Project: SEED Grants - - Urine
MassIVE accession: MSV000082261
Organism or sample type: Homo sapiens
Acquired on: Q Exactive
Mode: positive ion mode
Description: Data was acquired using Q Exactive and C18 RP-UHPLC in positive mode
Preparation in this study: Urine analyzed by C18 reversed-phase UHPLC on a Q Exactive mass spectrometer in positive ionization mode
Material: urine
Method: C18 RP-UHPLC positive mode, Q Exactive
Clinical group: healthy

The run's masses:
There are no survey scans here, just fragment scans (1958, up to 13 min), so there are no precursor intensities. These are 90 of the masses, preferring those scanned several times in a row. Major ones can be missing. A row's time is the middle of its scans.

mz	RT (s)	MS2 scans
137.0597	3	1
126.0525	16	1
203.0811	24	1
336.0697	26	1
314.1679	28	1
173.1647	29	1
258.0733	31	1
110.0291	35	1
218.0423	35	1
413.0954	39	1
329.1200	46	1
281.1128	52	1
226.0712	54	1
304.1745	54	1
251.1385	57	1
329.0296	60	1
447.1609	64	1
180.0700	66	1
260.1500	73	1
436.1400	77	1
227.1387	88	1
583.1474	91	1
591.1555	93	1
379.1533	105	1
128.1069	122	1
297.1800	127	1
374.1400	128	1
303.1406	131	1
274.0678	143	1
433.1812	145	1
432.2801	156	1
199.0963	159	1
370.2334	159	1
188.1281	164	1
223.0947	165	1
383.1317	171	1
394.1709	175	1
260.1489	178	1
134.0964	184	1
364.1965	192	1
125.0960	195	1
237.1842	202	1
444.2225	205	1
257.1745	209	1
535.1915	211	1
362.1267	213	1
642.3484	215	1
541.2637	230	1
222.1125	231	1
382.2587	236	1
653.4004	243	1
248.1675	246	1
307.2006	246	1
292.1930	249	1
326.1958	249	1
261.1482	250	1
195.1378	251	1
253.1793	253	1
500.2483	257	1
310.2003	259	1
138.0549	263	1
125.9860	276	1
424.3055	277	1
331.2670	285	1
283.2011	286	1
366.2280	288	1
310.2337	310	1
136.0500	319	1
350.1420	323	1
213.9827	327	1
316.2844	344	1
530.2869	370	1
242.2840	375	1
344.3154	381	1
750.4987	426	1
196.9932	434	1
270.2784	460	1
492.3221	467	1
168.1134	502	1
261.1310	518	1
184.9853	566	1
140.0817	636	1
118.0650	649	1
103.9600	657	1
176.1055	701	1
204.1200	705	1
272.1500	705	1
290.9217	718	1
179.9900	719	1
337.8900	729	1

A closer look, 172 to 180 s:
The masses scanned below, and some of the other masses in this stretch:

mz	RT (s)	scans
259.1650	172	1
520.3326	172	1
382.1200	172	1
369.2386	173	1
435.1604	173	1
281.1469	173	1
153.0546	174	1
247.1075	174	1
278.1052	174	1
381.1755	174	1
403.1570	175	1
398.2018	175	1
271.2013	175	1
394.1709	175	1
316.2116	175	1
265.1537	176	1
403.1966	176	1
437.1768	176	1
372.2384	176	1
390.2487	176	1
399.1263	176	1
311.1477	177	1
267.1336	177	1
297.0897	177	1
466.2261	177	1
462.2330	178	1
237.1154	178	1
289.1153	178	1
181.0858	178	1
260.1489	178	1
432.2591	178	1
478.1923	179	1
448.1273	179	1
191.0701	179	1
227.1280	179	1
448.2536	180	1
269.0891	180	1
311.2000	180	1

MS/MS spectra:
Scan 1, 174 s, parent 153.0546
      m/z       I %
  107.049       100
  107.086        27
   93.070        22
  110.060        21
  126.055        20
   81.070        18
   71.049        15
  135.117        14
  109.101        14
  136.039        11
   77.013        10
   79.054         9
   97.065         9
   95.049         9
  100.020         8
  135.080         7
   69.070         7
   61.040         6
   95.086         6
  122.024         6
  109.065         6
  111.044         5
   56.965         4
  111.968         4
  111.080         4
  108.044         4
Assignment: Ion C8H9O3+, likely [M+H]+ of C8H8O3; structure open. Estimated probability 0.98.
Chance of each structure for C8H8O3 [M+H]+:
4-hydroxyphenylacetic acid, O=C(O)Cc1ccc(O)cc1 (0.10)
3-Hydroxyphenylacetic acid, O=C(O)Cc1cccc(O)c1 (0.07)
Phenoxyacetic acid, O=C(O)COc1ccccc1 (0.07)
other (0.76)
Peak formulas, by exact mass:
69.070 C5H9+ loss of C3O3
71.049 C4H7O+ loss of C4H2O2
79.054 C6H7+ loss of C2H2O3
81.070 C6H9+ loss of C2O3
95.049 C6H7O+ loss of C2H2O2
97.065 C6H9O+ loss of C2O2
107.049 C7H7O+ loss of CH2O2
109.065 C7H9O+ loss of CO2
111.044 C6H7O2+ loss of C2H2O

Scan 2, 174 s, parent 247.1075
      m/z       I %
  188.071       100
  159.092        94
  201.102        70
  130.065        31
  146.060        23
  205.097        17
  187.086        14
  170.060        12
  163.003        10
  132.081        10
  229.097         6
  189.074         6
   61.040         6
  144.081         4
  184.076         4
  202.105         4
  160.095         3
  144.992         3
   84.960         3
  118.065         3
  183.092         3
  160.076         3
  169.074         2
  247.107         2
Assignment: Putatively N-Acetyltryptophan (C13H14N2O3, [M+H]+): CC(=O)NC(Cc1c[nH]c2ccccc12)C(=O)O. Compound class: Organic acids and derivatives > Carboxylic acids and derivatives.
Peak formulas, by exact mass:
118.065 C8H8N+ (piece *c1c[nH]c2ccccc12)
130.065 C9H8N+ indolylmethyl (quinolinium)
132.081 C9H10N+ (piece *Cc1c[nH]c2ccccc12)
144.081 C10H10N+
146.060 C9H8NO+
159.092 C10H11N2+ tryptophan immonium
160.076 C10H10NO+ loss of C3H5NO2
170.060 C11H8NO+ loss of C2H7NO2
183.092 C12H11N2+ loss of CH2O2 + H2O
184.076 C12H10NO+ loss of CH5NO2
187.086 C11H11N2O+ loss of C2H4O2
188.071 C11H10NO2+ (piece *C(Cc1c[nH]c2ccccc12)C(=O)O)
201.102 C12H13N2O+ loss of CH2O2
205.097 C11H13N2O2+ loss of C2H2O
229.097 C13H13N2O2+ loss of H2O
247.107 precursor

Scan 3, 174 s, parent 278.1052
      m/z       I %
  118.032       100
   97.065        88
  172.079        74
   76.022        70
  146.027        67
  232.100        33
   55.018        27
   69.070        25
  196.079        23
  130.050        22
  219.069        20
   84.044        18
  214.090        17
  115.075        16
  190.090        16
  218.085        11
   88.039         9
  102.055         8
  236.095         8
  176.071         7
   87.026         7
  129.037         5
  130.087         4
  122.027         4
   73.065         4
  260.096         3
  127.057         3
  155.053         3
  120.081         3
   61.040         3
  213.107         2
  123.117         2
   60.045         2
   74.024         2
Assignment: Ion C11H20NO5S+, likely [M+H]+ of C11H19NO5S; structure open. Estimated probability 1.00. Class: Carboxylic acids and derivatives.
Chance of each structure for C11H19NO5S [M+H]+:
6-(2-acetamido-2-carboxyethyl)sulfanylhexanoic acid, CC(=O)NC(CSCCCCCC(=O)O)C(=O)O (0.12)
CCCC(CC(=O)O)SCC(NC(C)=O)C(=O)O (in silico) (0.12)
other (0.76)
Peak formulas, by exact mass:
55.018 C3H3O+
69.070 C5H9+
76.022 C2H6NS+
84.044 C4H6NO+
87.026 C4H7S+
88.039 C3H6NO2+
97.065 C6H9O+
102.055 C4H8NO2+
115.075 C6H11O2+
118.032 C4H8NOS+
129.037 C6H9OS+
130.050 C5H8NO3+
146.027 C5H8NO2S+
172.079 C8H14NOS+
176.071 C10H10NO2+
190.090 C8H16NO2S+ loss of C3H4O3
196.079 C10H14NOS+
214.090 C10H16NO2S+ loss of CH2O2 + H2O
218.085 C9H16NO3S+ loss of C2H4O2
219.069 C9H15O4S+ loss of C2H5NO
232.100 C10H18NO3S+ loss of CH2O2
236.095 C9H18NO4S+ loss of C2H2O

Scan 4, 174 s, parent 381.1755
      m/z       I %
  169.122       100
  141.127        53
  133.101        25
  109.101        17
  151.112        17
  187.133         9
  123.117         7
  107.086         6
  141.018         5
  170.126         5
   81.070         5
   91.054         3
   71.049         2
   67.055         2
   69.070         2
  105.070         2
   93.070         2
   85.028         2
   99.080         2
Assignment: Ion C16H29O10+, likely [M+H]+ of C16H28O10; structure open. Estimated probability 0.98.
Peak formulas, by exact mass:
81.070 C6H9+
107.086 C8H11+
109.101 C8H13+
123.117 C9H15+
133.101 C10H13+
141.018 C6H5O4+
141.127 C9H17O+
151.112 C10H15O+
169.122 C10H17O2+
187.133 C10H19O3+

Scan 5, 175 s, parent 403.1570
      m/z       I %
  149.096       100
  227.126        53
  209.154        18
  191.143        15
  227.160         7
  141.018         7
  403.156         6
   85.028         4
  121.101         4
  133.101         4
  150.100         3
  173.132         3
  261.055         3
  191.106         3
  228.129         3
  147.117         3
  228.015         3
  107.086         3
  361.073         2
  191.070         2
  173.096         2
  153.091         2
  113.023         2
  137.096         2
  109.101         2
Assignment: Elutes with scan 4, and together they fit one molecule, C16H28O10, as [M+H]+ there and [M+Na]+ here. So this ion is probably C16H28NaO10+.
Peak formulas, by exact mass:
85.028 C4H5O2+
121.101 C9H13+
141.018 C6H5O4+
149.096 C10H13O+
191.143 C13H19O+
209.154 C13H21O2+
227.126 C10H20NaO4+
403.156 precursor

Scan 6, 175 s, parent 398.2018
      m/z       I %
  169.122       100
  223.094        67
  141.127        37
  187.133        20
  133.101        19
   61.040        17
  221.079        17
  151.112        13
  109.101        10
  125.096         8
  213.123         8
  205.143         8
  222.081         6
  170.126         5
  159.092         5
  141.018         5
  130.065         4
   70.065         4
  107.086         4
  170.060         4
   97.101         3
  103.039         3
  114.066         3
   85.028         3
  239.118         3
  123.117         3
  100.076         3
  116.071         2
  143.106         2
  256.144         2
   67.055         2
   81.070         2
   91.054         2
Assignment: Appears at about the same time as scan 4, and together they fit one molecule, C16H28O10, as [M+H]+ there and [M+NH4]+ here. The ion is then C16H32NO10+.
Peak formulas, by exact mass:
109.101 C8H13+
125.096 C8H13O+
133.101 C10H13+
141.018 C6H5O4+
141.127 C9H17O+
151.112 C10H15O+
169.122 C10H17O2+
187.133 C10H19O3+
205.143 C10H21O4+

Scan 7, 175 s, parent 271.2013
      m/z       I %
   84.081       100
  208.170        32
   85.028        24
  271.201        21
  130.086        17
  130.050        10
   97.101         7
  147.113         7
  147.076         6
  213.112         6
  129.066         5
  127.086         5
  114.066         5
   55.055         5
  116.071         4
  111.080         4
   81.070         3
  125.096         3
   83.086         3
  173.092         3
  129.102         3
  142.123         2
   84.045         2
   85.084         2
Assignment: Tentative composition C14H27N2O3+. Estimated probability 0.51.
Peak formulas, by exact mass:
55.055 C4H7+
84.081 C5H10N+
85.028 C4H5O2+
97.101 C7H13+
116.071 C5H10NO2+
127.086 C6H11N2O+
129.066 C5H9N2O2+
130.050 C5H8NO3+
130.086 C6H12NO2+
147.076 C5H11N2O3+
147.113 C6H15N2O2+
208.170 C13H22NO+ loss of CH5NO2
271.201 precursor

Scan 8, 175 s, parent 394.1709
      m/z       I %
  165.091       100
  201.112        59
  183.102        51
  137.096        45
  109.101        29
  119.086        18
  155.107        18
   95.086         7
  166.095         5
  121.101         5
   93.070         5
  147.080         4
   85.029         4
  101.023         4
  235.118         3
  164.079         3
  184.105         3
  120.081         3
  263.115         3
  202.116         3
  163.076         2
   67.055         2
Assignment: Ion C16H28NO10+, likely [M+NH4]+ of C16H24O10; structure open. Estimated probability 0.98.
Peak formulas, by exact mass:
93.070 C7H9+
95.086 C7H11+
109.101 C8H13+
119.086 C9H11+
121.101 C9H13+
137.096 C9H13O+
147.080 C10H11O+
155.107 C9H15O2+
165.091 C10H13O2+
183.102 C10H15O3+
201.112 C10H17O4+

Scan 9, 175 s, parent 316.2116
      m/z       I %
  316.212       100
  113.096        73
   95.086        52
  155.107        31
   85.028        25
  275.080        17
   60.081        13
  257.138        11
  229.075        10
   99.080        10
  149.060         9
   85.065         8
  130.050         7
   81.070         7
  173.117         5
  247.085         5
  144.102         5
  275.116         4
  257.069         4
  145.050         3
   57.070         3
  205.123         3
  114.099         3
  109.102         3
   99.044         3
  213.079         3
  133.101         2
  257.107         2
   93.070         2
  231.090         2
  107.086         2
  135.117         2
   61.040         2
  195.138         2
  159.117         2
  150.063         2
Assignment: Ion C16H30NO5+, likely [M+H]+ of C16H29NO5; structure open. Estimated probability 0.85.
Peak formulas, by exact mass:
57.070 C4H9+
60.081 C3H10N+
81.070 C6H9+
85.028 C4H5O2+
85.065 C5H9O+
95.086 C7H11+
99.080 C6H11O+
113.096 C7H13O+
130.050 C5H8NO3+
144.102 C7H14NO2+
145.050 C6H9O4+
149.060 C9H9O2+
155.107 C9H15O2+
173.117 C9H17O3+
257.138 C13H21O5+ loss of C3H9N
316.212 precursor

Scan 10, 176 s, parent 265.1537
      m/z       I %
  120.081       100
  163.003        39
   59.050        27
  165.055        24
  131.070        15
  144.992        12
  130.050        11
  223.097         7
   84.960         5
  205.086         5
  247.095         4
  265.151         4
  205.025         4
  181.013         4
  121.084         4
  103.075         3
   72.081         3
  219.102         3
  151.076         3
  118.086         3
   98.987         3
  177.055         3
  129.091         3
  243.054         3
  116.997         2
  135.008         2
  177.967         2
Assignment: Low-mass fragments fit 131.070 C6H11O3+, 130.050 C5H8NO3+, 120.081 C8H10N+, 59.050 C3H7O+.

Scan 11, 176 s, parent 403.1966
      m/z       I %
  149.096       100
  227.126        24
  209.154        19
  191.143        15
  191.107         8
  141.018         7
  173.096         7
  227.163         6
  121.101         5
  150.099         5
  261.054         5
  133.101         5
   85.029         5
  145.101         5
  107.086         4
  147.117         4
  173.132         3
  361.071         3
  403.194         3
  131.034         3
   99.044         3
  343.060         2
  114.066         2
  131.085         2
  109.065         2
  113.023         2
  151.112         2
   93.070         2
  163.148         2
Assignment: Ion C19H31O9+, likely [M+H]+ of C19H30O9; structure open. Estimated probability 0.80.
Peak formulas, by exact mass:
85.029 C4H5O2+
107.086 C8H11+
121.101 C9H13+
133.101 C10H13+
141.018 C6H5O4+
145.101 C11H13+
149.096 C10H13O+
173.096 C12H13O+
191.107 C12H15O2+
191.143 C13H19O+
209.154 C13H21O2+
403.194 precursor

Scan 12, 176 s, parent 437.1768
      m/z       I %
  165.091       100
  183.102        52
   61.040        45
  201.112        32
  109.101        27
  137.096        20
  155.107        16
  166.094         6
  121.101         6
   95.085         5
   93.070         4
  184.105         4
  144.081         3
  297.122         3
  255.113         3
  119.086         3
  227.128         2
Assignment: Candidate ion formulas, none certain: C17H29N2O11+ 0.64. The first would be C17H28N2O11 as [M+H]+. Assuming C17H29N2O11+: peaks explained: 201.112 C10H17O4+, 183.102 C10H15O3+, 165.091 C10H13O2+, 155.107 C9H15O2+, 137.096 C9H13O+, 121.101 C9H13+, 109.101 C8H13+, 95.085 C7H11+.

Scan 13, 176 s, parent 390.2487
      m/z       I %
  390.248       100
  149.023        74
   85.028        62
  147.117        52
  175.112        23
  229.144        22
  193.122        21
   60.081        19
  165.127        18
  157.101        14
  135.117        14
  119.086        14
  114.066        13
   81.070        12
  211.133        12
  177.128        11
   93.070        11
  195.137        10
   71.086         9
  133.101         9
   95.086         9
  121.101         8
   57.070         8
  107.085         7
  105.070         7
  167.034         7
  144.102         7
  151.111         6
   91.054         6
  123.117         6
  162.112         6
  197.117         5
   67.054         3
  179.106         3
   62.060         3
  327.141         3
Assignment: Ion C19H36NO7+, likely [M+H]+ of C19H35NO7; structure open. Estimated probability 0.92.
Peak formulas, by exact mass:
57.070 C4H9+
60.081 C3H10N+
67.054 C5H7+
71.086 C5H11+
81.070 C6H9+
85.028 C4H5O2+
91.054 C7H7+
93.070 C7H9+
95.086 C7H11+
105.070 C8H9+
107.085 C8H11+
119.086 C9H11+
121.101 C9H13+
123.117 C9H15+
133.101 C10H13+
135.117 C10H15+
144.102 C7H14NO2+
147.117 C11H15+
149.023 C8H5O3+
151.111 C10H15O+
157.101 C12H13+
162.112 C7H16NO3+
165.127 C11H17O+
167.034 C8H7O4+
175.112 C12H15O+
177.128 C12H17O+
179.106 C11H15O2+
193.122 C12H17O2+
195.137 C12H19O2+
197.117 C11H17O3+
211.133 C12H19O3+
229.144 C12H21O4+
390.248 precursor

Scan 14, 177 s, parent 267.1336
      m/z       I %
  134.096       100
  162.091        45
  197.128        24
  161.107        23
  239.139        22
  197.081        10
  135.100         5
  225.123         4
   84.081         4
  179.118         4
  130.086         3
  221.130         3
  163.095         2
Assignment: The ion is C13H19N2O4+. Estimated probability 0.98. Class: Carboxylic acids and derivatives.
Peak formulas, by exact mass:
134.096 C9H12N+
161.107 C10H13N2+
162.091 C10H12NO+
197.081 C10H13O4+ loss of C3H6N2
197.128 C10H17N2O2+ loss of C3H2O2
225.123 C11H17N2O3+ loss of C2H2O
239.139 C12H19N2O3+ loss of CO

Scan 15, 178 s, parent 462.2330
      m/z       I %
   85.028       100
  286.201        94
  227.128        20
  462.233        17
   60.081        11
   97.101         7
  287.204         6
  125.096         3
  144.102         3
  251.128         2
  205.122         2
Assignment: The ion is C21H36NO10+. Estimated probability 0.99. Class: Fatty Acyls.
Peak formulas, by exact mass:
60.081 C3H10N+
85.028 C4H5O2+
97.101 C7H13+
227.128 C12H19O4+
286.201 C15H28NO4+
462.233 precursor

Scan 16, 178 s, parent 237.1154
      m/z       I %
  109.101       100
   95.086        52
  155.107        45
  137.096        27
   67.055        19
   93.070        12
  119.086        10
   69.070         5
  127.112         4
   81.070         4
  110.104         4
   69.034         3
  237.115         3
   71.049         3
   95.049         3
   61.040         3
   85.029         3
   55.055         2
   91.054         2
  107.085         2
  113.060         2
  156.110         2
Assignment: Ion C10H21O4S+, likely [M+H]+ of C10H20O4S; structure open. Estimated probability 0.93. Class: Hydroxy acids and derivatives.
Chance of each structure for C10H20O4S [M+H]+:
C[S+]([O-])CCCCCCC(O)CC(=O)O (in silico) (0.07)
C[S+]([O-])CCCCCC(O)CCC(=O)O (in silico) (0.04)
other (0.89)
Peak formulas, by exact mass:
67.055 C5H7+
69.070 C5H9+
93.070 C7H9+
95.086 C7H11+
109.101 C8H13+
119.086 C9H11+
127.112 C8H15O+
137.096 C9H13O+
155.107 C9H15O2+
237.115 precursor

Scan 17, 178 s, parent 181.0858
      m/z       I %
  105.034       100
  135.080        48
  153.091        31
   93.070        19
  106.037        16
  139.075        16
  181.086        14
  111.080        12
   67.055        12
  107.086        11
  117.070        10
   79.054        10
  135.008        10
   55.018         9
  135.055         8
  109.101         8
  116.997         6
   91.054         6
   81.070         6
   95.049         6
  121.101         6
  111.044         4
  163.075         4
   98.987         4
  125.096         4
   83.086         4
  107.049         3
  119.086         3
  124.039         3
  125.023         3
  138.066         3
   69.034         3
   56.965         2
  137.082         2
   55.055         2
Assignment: The ion is C10H13O3+. Estimated probability 1.00.
Peak formulas, by exact mass:
55.018 C3H3O+
67.055 C5H7+
79.054 C6H7+
81.070 C6H9+
91.054 C7H7+ loss of C3H6O3
93.070 C7H9+ loss of C3H4O3
95.049 C6H7O+ loss of C4H6O2
105.034 C7H5O+ loss of C3H8O2
107.086 C8H11+ loss of C2H2O3
109.101 C8H13+ loss of C2O3
111.044 C6H7O2+ loss of C4H6O
111.080 C7H11O+ loss of C3H2O2
117.070 C9H9+ loss of CH2O2 + H2O
135.080 C9H11O+ loss of CH2O2
139.075 C8H11O2+ loss of C2H2O
153.091 C9H13O2+ loss of CO
163.075 C10H11O2+ loss of H2O
181.086 precursor

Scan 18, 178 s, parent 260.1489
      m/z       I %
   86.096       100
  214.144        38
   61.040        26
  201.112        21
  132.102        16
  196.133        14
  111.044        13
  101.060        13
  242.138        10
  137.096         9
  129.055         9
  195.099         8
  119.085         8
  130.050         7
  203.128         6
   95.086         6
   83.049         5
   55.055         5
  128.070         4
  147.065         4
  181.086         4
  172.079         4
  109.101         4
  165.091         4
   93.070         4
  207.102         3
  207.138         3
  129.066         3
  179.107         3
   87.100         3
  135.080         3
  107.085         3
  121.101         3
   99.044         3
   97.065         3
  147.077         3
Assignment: Ion C12H22NO5+, likely [M+H]+ of C12H21NO5; structure open. Estimated probability 0.98. Class: Carboxylic acids and derivatives.
Chance of each structure for C12H21NO5 [M+H]+:
6-[(1-carboxy-3-methylbutyl)amino]-6-oxohexanoic acid, CC(C)CC(NC(=O)CCCCC(=O)O)C(=O)O (in silico) (0.05)
CCC(C)C(NC(=O)CCCCC(=O)O)C(=O)O (in silico) (0.05)
other (0.90)
Peak formulas, by exact mass:
55.055 C4H7+
83.049 C5H7O+
86.096 C5H12N+
95.086 C7H11+
101.060 C5H9O2+
111.044 C6H7O2+
119.085 C9H11+
128.070 C6H10NO2+
129.055 C6H9O3+
130.050 C5H8NO3+
132.102 C6H14NO2+
137.096 C9H13O+
147.065 C6H11O4+
196.133 C11H18NO2+ loss of CH2O2 + H2O
201.112 C10H17O4+ loss of C2H5NO
203.128 C10H19O4+ loss of C2H3NO
214.144 C11H20NO3+ loss of CH2O2
242.138 C12H20NO4+ loss of H2O

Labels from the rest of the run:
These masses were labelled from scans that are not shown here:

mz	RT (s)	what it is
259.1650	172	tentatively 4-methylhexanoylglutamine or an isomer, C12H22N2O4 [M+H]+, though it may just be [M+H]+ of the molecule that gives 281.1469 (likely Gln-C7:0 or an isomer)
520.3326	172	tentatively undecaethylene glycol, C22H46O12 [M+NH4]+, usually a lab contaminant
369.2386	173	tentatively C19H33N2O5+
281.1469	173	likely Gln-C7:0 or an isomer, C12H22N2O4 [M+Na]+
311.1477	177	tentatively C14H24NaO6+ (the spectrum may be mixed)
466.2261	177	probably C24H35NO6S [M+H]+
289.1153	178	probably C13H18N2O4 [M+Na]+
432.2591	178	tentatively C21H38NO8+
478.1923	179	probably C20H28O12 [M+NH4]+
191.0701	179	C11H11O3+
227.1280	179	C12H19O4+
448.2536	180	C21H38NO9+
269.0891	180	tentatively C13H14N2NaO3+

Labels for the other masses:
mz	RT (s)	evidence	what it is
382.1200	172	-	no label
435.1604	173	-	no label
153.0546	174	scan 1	probably C8H8O3 [M+H]+
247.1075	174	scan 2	putatively N-Acetyltryptophan, C13H14N2O3 [M+H]+
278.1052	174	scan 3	probably C11H19NO5S [M+H]+
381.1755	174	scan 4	probably C16H28O10 [M+H]+
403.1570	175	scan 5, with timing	probably [M+Na]+ of the molecule that gives 381.1755 (C16H28O10)
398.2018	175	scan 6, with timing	probably [M+NH4]+ of the molecule that gives 381.1755 (C16H28O10)
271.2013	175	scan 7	tentatively C14H27N2O3+
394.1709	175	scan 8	probably C16H24O10 [M+NH4]+
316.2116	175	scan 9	probably C16H29NO5 [M+H]+
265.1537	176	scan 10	no label
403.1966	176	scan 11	probably C19H30O9 [M+H]+
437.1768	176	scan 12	no label
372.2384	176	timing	probably [M+H-H2O]+ of the molecule that gives 390.2487 (C19H35NO7)
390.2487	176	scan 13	probably C19H35NO7 [M+H]+
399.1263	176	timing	probably [M+Na]+ of the molecule that gives 394.1709 (C16H24O10)
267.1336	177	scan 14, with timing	probably [M+H]+ of the molecule that gives 289.1153 (C13H18N2O4)
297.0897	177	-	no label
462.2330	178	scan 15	C21H36NO10+
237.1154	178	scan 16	probably C10H20O4S [M+H]+
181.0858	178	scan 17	C10H13O3+
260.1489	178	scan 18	probably C12H21NO5 [M+H]+
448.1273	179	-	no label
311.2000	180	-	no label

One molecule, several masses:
- At 174 s, 3 masses probably come from one molecule, C16H28O10: 381.1755 [M+H]+, 403.1570 [M+Na]+ and 398.2018 [M+NH4]+.
- At 175 s, 2 masses probably come from one molecule, C16H24O10: 394.1709 [M+NH4]+ and 399.1263 [M+Na]+.
- At 176 s, 2 masses probably come from one molecule, C19H35NO7: 390.2487 [M+H]+ and 372.2384 [M+H-H2O]+.
- At 178 s, 2 masses probably come from one molecule, C13H18N2O4: 289.1153 [M+Na]+ and 267.1336 [M+H]+.